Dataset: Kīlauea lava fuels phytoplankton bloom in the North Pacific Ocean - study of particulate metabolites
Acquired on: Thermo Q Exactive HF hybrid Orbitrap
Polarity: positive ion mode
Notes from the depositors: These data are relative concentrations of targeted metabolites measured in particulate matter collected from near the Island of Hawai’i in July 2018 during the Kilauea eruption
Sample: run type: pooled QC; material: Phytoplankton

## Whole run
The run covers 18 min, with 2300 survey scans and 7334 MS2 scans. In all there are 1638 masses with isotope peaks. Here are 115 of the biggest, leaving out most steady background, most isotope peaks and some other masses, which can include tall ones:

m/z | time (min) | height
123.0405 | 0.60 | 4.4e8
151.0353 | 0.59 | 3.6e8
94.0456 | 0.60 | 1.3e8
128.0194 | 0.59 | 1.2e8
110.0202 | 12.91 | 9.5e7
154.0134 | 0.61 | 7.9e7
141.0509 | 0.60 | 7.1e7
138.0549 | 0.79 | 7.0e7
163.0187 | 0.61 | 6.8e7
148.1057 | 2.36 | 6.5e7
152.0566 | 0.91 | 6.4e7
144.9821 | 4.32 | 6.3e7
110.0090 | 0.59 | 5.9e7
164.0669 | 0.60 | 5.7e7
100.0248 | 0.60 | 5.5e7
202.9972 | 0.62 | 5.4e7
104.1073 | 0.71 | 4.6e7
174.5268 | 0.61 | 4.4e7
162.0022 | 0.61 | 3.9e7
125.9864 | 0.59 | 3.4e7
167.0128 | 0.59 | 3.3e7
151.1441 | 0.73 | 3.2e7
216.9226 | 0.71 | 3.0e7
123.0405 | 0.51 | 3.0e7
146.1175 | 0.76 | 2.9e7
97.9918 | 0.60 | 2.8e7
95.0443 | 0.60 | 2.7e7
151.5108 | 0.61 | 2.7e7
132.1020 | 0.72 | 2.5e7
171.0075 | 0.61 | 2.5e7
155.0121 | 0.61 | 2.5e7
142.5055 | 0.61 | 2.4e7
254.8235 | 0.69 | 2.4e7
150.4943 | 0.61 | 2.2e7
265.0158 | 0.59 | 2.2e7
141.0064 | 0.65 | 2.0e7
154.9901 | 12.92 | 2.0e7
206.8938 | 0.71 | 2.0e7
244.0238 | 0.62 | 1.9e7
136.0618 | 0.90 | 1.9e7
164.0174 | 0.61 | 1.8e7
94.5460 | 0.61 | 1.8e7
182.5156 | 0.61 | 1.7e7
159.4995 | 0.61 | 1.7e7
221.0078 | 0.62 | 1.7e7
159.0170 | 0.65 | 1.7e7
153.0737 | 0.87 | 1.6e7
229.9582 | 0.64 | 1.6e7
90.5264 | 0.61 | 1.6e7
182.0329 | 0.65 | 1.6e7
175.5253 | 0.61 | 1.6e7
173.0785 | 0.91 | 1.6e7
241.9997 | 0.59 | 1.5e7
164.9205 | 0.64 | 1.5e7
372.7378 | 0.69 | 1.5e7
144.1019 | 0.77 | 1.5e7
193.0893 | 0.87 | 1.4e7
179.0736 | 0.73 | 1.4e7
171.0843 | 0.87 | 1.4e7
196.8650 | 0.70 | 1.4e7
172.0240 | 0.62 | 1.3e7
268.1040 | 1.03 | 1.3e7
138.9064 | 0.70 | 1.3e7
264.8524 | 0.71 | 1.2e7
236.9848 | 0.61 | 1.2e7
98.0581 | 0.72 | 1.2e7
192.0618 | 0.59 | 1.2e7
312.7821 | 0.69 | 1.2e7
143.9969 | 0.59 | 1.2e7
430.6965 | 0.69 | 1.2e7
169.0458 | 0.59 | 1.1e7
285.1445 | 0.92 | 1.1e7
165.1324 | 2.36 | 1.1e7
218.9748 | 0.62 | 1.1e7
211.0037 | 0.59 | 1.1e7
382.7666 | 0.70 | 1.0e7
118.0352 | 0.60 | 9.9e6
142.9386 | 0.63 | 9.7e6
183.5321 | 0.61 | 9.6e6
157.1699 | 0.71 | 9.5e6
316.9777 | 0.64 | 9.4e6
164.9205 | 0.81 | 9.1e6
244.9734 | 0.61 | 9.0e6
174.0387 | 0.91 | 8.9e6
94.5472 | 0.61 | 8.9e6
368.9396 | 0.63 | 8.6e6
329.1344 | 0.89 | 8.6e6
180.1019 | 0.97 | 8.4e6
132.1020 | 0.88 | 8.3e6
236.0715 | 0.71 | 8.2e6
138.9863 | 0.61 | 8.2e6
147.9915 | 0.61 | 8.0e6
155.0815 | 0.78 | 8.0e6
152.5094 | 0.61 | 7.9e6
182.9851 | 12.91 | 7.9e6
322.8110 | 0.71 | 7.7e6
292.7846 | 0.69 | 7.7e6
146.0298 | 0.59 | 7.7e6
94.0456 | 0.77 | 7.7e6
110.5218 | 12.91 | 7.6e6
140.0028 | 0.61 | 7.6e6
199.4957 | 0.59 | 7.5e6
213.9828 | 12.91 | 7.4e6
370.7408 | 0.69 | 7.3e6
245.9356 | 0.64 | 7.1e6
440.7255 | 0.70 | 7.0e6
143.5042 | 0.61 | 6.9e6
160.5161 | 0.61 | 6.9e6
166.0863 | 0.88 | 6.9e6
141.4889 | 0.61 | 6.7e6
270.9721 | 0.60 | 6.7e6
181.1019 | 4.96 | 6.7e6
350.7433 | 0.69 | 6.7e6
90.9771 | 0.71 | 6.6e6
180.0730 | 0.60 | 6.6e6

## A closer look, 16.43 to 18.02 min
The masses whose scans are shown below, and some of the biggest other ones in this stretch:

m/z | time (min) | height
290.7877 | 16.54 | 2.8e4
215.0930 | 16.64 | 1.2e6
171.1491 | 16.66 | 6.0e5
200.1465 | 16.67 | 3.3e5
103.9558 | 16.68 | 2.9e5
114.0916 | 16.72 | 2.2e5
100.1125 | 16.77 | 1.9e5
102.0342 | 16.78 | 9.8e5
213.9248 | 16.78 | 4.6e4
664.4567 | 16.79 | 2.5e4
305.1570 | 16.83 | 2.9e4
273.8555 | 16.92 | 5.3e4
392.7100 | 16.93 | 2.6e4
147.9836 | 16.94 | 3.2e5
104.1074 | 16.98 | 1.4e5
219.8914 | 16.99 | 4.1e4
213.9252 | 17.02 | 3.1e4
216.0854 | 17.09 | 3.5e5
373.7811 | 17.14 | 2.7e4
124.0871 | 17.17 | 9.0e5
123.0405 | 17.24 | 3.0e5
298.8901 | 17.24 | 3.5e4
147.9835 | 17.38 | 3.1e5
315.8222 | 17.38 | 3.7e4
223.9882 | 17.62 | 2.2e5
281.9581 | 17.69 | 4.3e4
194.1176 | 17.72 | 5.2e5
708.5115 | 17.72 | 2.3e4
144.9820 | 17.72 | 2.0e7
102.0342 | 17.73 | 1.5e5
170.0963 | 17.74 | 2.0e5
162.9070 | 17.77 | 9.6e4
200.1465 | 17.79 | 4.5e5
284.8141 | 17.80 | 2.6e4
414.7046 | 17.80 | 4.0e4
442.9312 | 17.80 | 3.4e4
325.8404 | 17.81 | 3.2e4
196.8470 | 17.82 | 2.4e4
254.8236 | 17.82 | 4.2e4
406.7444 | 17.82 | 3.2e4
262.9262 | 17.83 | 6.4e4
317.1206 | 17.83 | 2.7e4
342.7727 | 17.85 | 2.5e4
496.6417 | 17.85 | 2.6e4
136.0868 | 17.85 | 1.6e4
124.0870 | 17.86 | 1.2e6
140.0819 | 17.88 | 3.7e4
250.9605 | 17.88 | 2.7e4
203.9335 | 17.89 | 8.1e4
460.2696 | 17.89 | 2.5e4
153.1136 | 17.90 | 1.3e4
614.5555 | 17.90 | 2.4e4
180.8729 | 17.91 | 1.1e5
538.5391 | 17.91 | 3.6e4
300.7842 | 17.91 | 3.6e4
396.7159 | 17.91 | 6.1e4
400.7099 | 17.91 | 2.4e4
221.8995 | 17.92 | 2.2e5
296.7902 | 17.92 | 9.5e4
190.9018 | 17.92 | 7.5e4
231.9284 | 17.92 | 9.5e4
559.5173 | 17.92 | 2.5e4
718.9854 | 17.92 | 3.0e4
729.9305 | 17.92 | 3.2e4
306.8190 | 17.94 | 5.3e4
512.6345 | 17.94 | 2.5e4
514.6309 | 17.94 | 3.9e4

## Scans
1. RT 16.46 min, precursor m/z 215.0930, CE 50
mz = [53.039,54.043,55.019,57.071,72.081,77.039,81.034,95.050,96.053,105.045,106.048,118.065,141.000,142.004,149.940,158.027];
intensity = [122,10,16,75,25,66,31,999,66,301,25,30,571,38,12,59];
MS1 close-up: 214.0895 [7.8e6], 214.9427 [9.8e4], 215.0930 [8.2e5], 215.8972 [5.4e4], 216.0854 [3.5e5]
Losses from the precursor: C6H10O5 to 53.039. No confident formula. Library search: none.

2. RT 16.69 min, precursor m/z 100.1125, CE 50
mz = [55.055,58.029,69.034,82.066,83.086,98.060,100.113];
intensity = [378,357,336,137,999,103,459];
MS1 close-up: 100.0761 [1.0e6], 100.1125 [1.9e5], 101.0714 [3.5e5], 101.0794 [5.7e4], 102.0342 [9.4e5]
Best ion formula, uncertain: C6H14N+. The call may need more than this one scan. Estimated probability 0.71. The spectrum may be mixed.
Peaks:
m/z 100.113 C6H14N+ precursor
m/z 83.086 C6H11+ loss of NH3
m/z 55.055 C4H7+ loss of C2H7N

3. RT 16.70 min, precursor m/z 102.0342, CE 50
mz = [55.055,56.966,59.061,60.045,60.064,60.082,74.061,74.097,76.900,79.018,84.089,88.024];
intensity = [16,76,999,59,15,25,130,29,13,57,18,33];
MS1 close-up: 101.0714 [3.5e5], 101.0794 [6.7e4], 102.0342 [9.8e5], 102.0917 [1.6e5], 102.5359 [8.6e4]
No confident formula. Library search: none.

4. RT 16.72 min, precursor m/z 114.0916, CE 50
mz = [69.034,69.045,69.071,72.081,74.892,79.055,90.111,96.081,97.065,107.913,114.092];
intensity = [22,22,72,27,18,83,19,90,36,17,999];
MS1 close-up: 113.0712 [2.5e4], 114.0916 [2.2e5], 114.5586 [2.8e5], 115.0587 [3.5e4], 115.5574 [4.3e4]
Tentatively Caprolactam, OC1=NCCCCC1 (C6H11NO, [M+H]+). Estimated probability 0.69. The spectrum may be mixed.
Structure candidates for C6H11NO [M+H]+, most likely first:
Caprolactam, OC1=NCCCCC1 (0.69)
not listed (0.31)
Peaks:
m/z 114.092 C6H12NO+ precursor
m/z 97.065 C6H9O+ loss of NH3
m/z 96.081 C6H10N+ loss of H2O
m/z 79.055 C6H7+ loss of H2O + NH3
m/z 72.081 C4H10N+ loss of C2H2O
m/z 69.071 C5H9+ loss of CH3NO
m/z 69.034 C4H5O+ loss of C2H7N

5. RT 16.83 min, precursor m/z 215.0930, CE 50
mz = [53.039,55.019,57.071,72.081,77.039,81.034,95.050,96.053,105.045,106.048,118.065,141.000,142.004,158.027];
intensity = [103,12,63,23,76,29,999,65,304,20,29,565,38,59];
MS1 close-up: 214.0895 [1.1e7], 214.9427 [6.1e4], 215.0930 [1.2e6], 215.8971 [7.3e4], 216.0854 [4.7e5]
Losses from the precursor: C6H10O5 to 53.039. No confident formula. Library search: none.

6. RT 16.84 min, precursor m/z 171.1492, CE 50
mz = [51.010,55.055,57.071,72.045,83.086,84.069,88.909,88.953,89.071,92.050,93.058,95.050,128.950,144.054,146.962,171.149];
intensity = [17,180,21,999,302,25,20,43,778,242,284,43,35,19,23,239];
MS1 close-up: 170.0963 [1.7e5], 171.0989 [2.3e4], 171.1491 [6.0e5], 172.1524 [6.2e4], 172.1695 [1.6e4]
Ion C9H19N2O+, likely [M+H]+ of C9H18N2O; structure open. Estimated probability 0.88.
Structure candidates for C9H18N2O [M+H]+, most likely first:
3-Cyclohexyl-1,1-dimethylurea, CN(C)C(=O)NC1CCCCC1 (0.35)
not listed (0.65)
Peaks:
m/z 171.149 C9H19N2O+ precursor
m/z 93.058 C6H7N+•
m/z 92.050 C6H6N+
m/z 89.071 C3H9N2O+ loss of C6H10
m/z 83.086 C6H11+ loss of C3H8N2O
m/z 72.045 C3H6NO+ loss of C6H13N
m/z 55.055 C4H7+

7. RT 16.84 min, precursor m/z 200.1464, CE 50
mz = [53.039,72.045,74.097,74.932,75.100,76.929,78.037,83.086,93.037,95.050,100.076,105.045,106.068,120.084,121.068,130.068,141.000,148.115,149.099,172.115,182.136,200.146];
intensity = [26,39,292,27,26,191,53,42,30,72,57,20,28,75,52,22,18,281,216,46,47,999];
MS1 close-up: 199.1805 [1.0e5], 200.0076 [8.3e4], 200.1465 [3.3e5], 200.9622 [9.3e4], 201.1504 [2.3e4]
Losses from the precursor: H2O to 182.136, C2H4 to 172.115. No confident formula. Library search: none.

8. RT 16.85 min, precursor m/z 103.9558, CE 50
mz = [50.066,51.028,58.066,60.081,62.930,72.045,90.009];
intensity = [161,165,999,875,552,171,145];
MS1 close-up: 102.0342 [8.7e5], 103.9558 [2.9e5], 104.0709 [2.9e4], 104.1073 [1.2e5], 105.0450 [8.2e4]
No confident formula. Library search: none.

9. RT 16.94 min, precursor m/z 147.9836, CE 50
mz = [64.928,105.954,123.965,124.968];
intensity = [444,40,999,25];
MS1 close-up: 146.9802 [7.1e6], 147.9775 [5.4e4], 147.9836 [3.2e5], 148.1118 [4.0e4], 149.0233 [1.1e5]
Likely inorganic or metal-containing ion. Estimated probability 0.80.

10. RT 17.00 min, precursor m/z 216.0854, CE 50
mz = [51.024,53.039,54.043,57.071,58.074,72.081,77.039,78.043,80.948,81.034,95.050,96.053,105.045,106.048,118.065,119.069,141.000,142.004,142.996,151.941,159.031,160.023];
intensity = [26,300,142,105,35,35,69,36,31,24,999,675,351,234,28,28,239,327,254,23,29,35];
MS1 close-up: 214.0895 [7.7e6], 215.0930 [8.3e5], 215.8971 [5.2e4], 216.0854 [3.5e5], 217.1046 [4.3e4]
No confident formula. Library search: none.

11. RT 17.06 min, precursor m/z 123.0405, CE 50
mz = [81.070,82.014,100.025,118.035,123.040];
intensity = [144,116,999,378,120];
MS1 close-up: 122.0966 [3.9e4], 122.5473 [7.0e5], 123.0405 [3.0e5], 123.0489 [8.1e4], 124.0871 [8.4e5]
Reads as magnesium adduct ion (MgC4H7N2O+). Estimated probability 0.90. The spectrum may be mixed.

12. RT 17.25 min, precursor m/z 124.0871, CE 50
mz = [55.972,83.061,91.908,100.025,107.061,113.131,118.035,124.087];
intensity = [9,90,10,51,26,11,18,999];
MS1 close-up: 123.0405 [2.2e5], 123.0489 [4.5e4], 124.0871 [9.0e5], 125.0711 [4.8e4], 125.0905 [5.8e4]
The ion is C6H10N3+. Possibly formed in the source. Estimated probability 1.00.
Peaks:
m/z 124.087 C6H10N3+ precursor
m/z 107.061 C6H7N2+ loss of NH3
m/z 83.061 C4H7N2+ loss of C2H3N

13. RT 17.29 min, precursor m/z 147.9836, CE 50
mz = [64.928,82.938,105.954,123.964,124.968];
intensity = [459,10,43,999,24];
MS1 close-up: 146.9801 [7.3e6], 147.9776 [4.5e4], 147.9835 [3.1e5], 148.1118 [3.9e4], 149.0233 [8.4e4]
Likely inorganic or metal-containing ion. Estimated probability 0.80.

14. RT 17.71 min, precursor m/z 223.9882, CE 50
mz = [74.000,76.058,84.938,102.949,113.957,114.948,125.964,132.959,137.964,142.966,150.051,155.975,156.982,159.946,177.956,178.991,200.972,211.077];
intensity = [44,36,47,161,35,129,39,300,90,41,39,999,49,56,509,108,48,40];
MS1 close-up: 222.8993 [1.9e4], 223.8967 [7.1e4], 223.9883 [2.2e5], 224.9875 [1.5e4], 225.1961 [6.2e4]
Likely inorganic or metal-containing ion. Estimated probability 0.80.

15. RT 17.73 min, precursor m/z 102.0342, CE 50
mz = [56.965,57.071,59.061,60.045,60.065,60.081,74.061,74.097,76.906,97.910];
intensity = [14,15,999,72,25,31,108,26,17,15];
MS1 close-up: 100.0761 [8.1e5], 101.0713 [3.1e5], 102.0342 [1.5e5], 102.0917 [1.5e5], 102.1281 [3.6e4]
No confident formula. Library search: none. The spectrum may be mixed.

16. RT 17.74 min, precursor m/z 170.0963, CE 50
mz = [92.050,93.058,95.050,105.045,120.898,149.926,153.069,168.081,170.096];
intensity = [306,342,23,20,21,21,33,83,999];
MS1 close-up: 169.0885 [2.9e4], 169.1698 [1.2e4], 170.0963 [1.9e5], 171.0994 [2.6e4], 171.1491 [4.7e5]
The ion is C12H12N+. Estimated probability 1.00.
Peaks:
m/z 170.096 C12H12N+ precursor
m/z 153.069 C12H9+ loss of NH3
m/z 93.058 C6H7N+•
m/z 92.050 C6H6N+ loss of C6H6

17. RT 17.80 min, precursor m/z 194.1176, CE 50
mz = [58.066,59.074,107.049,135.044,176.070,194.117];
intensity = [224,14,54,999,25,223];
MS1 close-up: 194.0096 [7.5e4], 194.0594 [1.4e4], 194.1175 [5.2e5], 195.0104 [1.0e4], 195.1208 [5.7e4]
Tentatively (4-carboxyphenyl)methyl-trimethylazanium, C[N+](C)(C)Cc1ccc(C(=O)O)cc1 (C11H16NO2, [M]+). Estimated probability 0.58.
Structure candidates for C11H16NO2 [M]+, most likely first:
(4-carboxyphenyl)methyl-trimethylazanium, C[N+](C)(C)Cc1ccc(C(=O)O)cc1 (0.58)
(3-carboxyphenyl)methyl-trimethylazanium, C[N+](C)(C)Cc1cccc(C(=O)O)c1 (0.06)
not listed (0.36)
Peaks:
m/z 194.117 C11H16NO2+ precursor
m/z 135.044 C8H7O2+ loss of C3H9N
m/z 107.049 C7H7O+ loss of C4H9NO
m/z 58.066 C3H8N+

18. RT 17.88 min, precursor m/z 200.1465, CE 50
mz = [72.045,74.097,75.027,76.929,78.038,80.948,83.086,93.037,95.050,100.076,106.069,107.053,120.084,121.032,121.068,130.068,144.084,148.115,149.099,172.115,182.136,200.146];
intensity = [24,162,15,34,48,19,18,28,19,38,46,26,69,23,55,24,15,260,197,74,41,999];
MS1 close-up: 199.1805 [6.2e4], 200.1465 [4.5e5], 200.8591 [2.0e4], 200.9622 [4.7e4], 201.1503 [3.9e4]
Losses from the precursor: H2O to 182.136, C2H4 to 172.115. No confident formula. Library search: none.

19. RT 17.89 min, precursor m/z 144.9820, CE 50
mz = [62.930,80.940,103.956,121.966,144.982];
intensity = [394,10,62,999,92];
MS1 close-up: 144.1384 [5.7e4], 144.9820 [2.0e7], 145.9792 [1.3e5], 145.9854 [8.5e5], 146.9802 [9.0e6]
Likely inorganic or metal-containing ion. Estimated probability 0.80.

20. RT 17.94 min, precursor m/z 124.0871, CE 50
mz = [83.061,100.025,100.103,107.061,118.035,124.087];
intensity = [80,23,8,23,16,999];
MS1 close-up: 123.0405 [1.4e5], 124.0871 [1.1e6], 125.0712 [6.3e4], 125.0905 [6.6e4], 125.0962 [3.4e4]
The ion is C6H10N3+. Estimated probability 1.00.
Peaks:
m/z 124.087 C6H10N3+ precursor
m/z 107.061 C6H7N2+ loss of NH3
m/z 83.061 C4H7N2+ loss of C2H3N

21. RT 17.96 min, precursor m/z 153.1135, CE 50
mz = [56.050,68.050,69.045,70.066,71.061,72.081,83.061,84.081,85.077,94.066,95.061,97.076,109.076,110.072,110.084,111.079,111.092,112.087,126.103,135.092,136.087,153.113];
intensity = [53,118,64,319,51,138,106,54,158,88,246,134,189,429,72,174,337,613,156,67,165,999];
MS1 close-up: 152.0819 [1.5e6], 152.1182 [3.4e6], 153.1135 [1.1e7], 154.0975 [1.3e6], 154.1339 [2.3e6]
The ion is C7H13N4+. Estimated probability 0.99.
Peaks:
m/z 153.113 C7H13N4+ precursor
m/z 136.087 C7H10N3+ loss of NH3
m/z 126.103 C6H12N3+ loss of HCN
m/z 112.087 C5H10N3+ loss of C2H3N
m/z 111.092 C6H11N2+ loss of CH2N2
m/z 110.072 C5H8N3+ loss of C2H5N
m/z 109.076 C6H9N2+ loss of CH4N2
m/z 97.076 C5H9N2+ loss of C2H4N2
m/z 95.061 C5H7N2+ loss of C2H6N2
m/z 94.066 C6H8N+ loss of CH5N3
m/z 85.077 C4H9N2+ loss of C3H4N2
m/z 84.081 C5H10N+ loss of C2H3N3
m/z 83.061 C4H7N2+ loss of C3H6N2
m/z 72.081 C4H10N+ loss of C3H3N3
m/z 71.061 C3H7N2+ loss of C4H6N2
m/z 70.066 C4H8N+ loss of C3H5N3
m/z 69.045 C3H5N2+ loss of C4H8N2
m/z 68.050 C4H6N+ loss of C3H7N3
m/z 56.050 C3H6N+ loss of C4H7N3

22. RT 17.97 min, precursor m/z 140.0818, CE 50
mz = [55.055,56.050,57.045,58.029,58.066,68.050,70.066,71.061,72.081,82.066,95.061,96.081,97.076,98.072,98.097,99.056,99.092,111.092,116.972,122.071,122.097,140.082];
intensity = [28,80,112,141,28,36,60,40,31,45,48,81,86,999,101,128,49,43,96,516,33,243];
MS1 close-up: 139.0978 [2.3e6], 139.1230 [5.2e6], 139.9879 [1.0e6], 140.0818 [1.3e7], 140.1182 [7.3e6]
Ion C6H10N3O+, likely [M+H]+ of C6H9N3O; structure open. Estimated probability 0.85.
Peaks:
m/z 140.082 C6H10N3O+ precursor
m/z 122.071 C6H8N3+ loss of H2O
m/z 99.056 C4H7N2O+ loss of C2H3N
m/z 98.072 C4H8N3+ loss of C2H2O
m/z 97.076 C5H9N2+ loss of HNCO
m/z 95.061 C5H7N2+ loss of CH3NO
m/z 82.066 C5H8N+ loss of CH2N2O
m/z 71.061 C3H7N2+ loss of C3H3NO
m/z 70.066 C4H8N+ loss of C2H2N2O
m/z 58.029 C2H4NO+ loss of C4H6N2
m/z 57.045 C2H5N2+ loss of C4H5NO
m/z 56.050 C3H6N+ loss of C3H4N2O

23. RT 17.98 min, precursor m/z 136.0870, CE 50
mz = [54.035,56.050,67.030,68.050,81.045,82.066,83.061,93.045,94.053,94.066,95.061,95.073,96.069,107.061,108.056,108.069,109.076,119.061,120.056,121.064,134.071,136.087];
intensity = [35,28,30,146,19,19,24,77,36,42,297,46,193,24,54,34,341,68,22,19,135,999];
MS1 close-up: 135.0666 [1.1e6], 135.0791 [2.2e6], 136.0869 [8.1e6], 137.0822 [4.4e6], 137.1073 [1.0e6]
The ion is C7H10N3+. Estimated probability 1.00.
Peaks:
m/z 136.087 C7H10N3+ precursor
m/z 120.056 C6H6N3+ loss of CH4
m/z 119.061 C7H7N2+ loss of NH3
m/z 109.076 C6H9N2+ loss of HCN
m/z 108.069 C6H8N2+•
m/z 108.056 C5H6N3+ loss of C2H4
m/z 107.061 C6H7N2+ loss of CH3N
m/z 95.061 C5H7N2+ loss of C2H3N
m/z 94.066 C6H8N+ loss of CH2N2
m/z 94.053 C5H6N2+•
m/z 93.045 C5H5N2+ loss of C2H5N
m/z 83.061 C4H7N2+ loss of C3H3N
m/z 82.066 C5H8N+ loss of C2H2N2
m/z 81.045 C4H5N2+ loss of C3H5N
m/z 68.050 C4H6N+ loss of C3H4N2
m/z 67.030 C3H3N2+ loss of C4H7N
m/z 56.050 C3H6N+ loss of C4H4N2
m/z 54.035 C3H4N+ loss of C4H6N2

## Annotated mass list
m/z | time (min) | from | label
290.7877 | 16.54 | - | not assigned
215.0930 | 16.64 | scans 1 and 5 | not assigned
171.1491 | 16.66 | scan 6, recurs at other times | probably C9H18N2O [M+H]+ (perhaps background, or a peak's tail)
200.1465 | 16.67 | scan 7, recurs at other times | not assigned (perhaps background, or a peak's tail)
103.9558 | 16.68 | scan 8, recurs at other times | not assigned (perhaps background, or a peak's tail)
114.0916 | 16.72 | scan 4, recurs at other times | tentatively Caprolactam, C6H11NO [M+H]+ (the spectrum may be mixed), usually a lab contaminant (perhaps background, or a peak's tail)
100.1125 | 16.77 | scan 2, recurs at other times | tentatively C6H14N+ (the spectrum may be mixed) (perhaps background, or a peak's tail)
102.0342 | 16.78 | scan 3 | not assigned
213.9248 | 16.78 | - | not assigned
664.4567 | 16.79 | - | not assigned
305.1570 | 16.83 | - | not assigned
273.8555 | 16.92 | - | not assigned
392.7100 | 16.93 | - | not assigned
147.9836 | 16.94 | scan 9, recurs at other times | probably an inorganic or metal-containing ion (perhaps background, or a peak's tail)
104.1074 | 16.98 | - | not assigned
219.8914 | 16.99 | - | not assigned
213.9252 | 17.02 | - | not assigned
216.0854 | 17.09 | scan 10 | not assigned
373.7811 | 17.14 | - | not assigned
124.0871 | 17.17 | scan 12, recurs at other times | C6H10N3+ (perhaps background, or a peak's tail)
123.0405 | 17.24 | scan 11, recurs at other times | probably a magnesium adduct ion (perhaps background, or a peak's tail)
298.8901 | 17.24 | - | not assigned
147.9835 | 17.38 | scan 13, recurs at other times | probably an inorganic or metal-containing ion (perhaps background, or a peak's tail)
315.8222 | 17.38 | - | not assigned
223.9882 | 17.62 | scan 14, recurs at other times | probably an inorganic or metal-containing ion (perhaps background, or a peak's tail)
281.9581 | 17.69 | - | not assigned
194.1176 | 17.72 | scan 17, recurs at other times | tentatively (4-carboxyphenyl)methyl-trimethylazanium, C11H16NO2 [M]+, usually a lab contaminant (perhaps background, or a peak's tail)
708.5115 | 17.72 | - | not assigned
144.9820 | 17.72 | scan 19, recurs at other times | probably an inorganic or metal-containing ion (perhaps background, or a peak's tail)
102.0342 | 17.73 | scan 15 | not assigned
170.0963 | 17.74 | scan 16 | C12H12N+
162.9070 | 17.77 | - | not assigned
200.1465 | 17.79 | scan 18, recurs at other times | not assigned (perhaps background, or a peak's tail)
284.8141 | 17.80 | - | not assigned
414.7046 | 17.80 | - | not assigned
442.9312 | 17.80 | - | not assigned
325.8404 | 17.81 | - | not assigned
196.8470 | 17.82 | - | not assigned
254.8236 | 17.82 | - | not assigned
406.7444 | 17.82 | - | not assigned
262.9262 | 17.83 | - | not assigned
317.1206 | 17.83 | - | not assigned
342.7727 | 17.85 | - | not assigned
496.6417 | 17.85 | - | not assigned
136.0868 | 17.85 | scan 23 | C7H10N3+
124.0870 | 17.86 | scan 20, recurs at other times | C6H10N3+ (perhaps background, or a peak's tail)
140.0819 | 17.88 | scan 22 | probably C6H9N3O [M+H]+
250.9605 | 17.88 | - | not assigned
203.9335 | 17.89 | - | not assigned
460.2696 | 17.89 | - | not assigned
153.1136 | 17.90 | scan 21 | C7H13N4+
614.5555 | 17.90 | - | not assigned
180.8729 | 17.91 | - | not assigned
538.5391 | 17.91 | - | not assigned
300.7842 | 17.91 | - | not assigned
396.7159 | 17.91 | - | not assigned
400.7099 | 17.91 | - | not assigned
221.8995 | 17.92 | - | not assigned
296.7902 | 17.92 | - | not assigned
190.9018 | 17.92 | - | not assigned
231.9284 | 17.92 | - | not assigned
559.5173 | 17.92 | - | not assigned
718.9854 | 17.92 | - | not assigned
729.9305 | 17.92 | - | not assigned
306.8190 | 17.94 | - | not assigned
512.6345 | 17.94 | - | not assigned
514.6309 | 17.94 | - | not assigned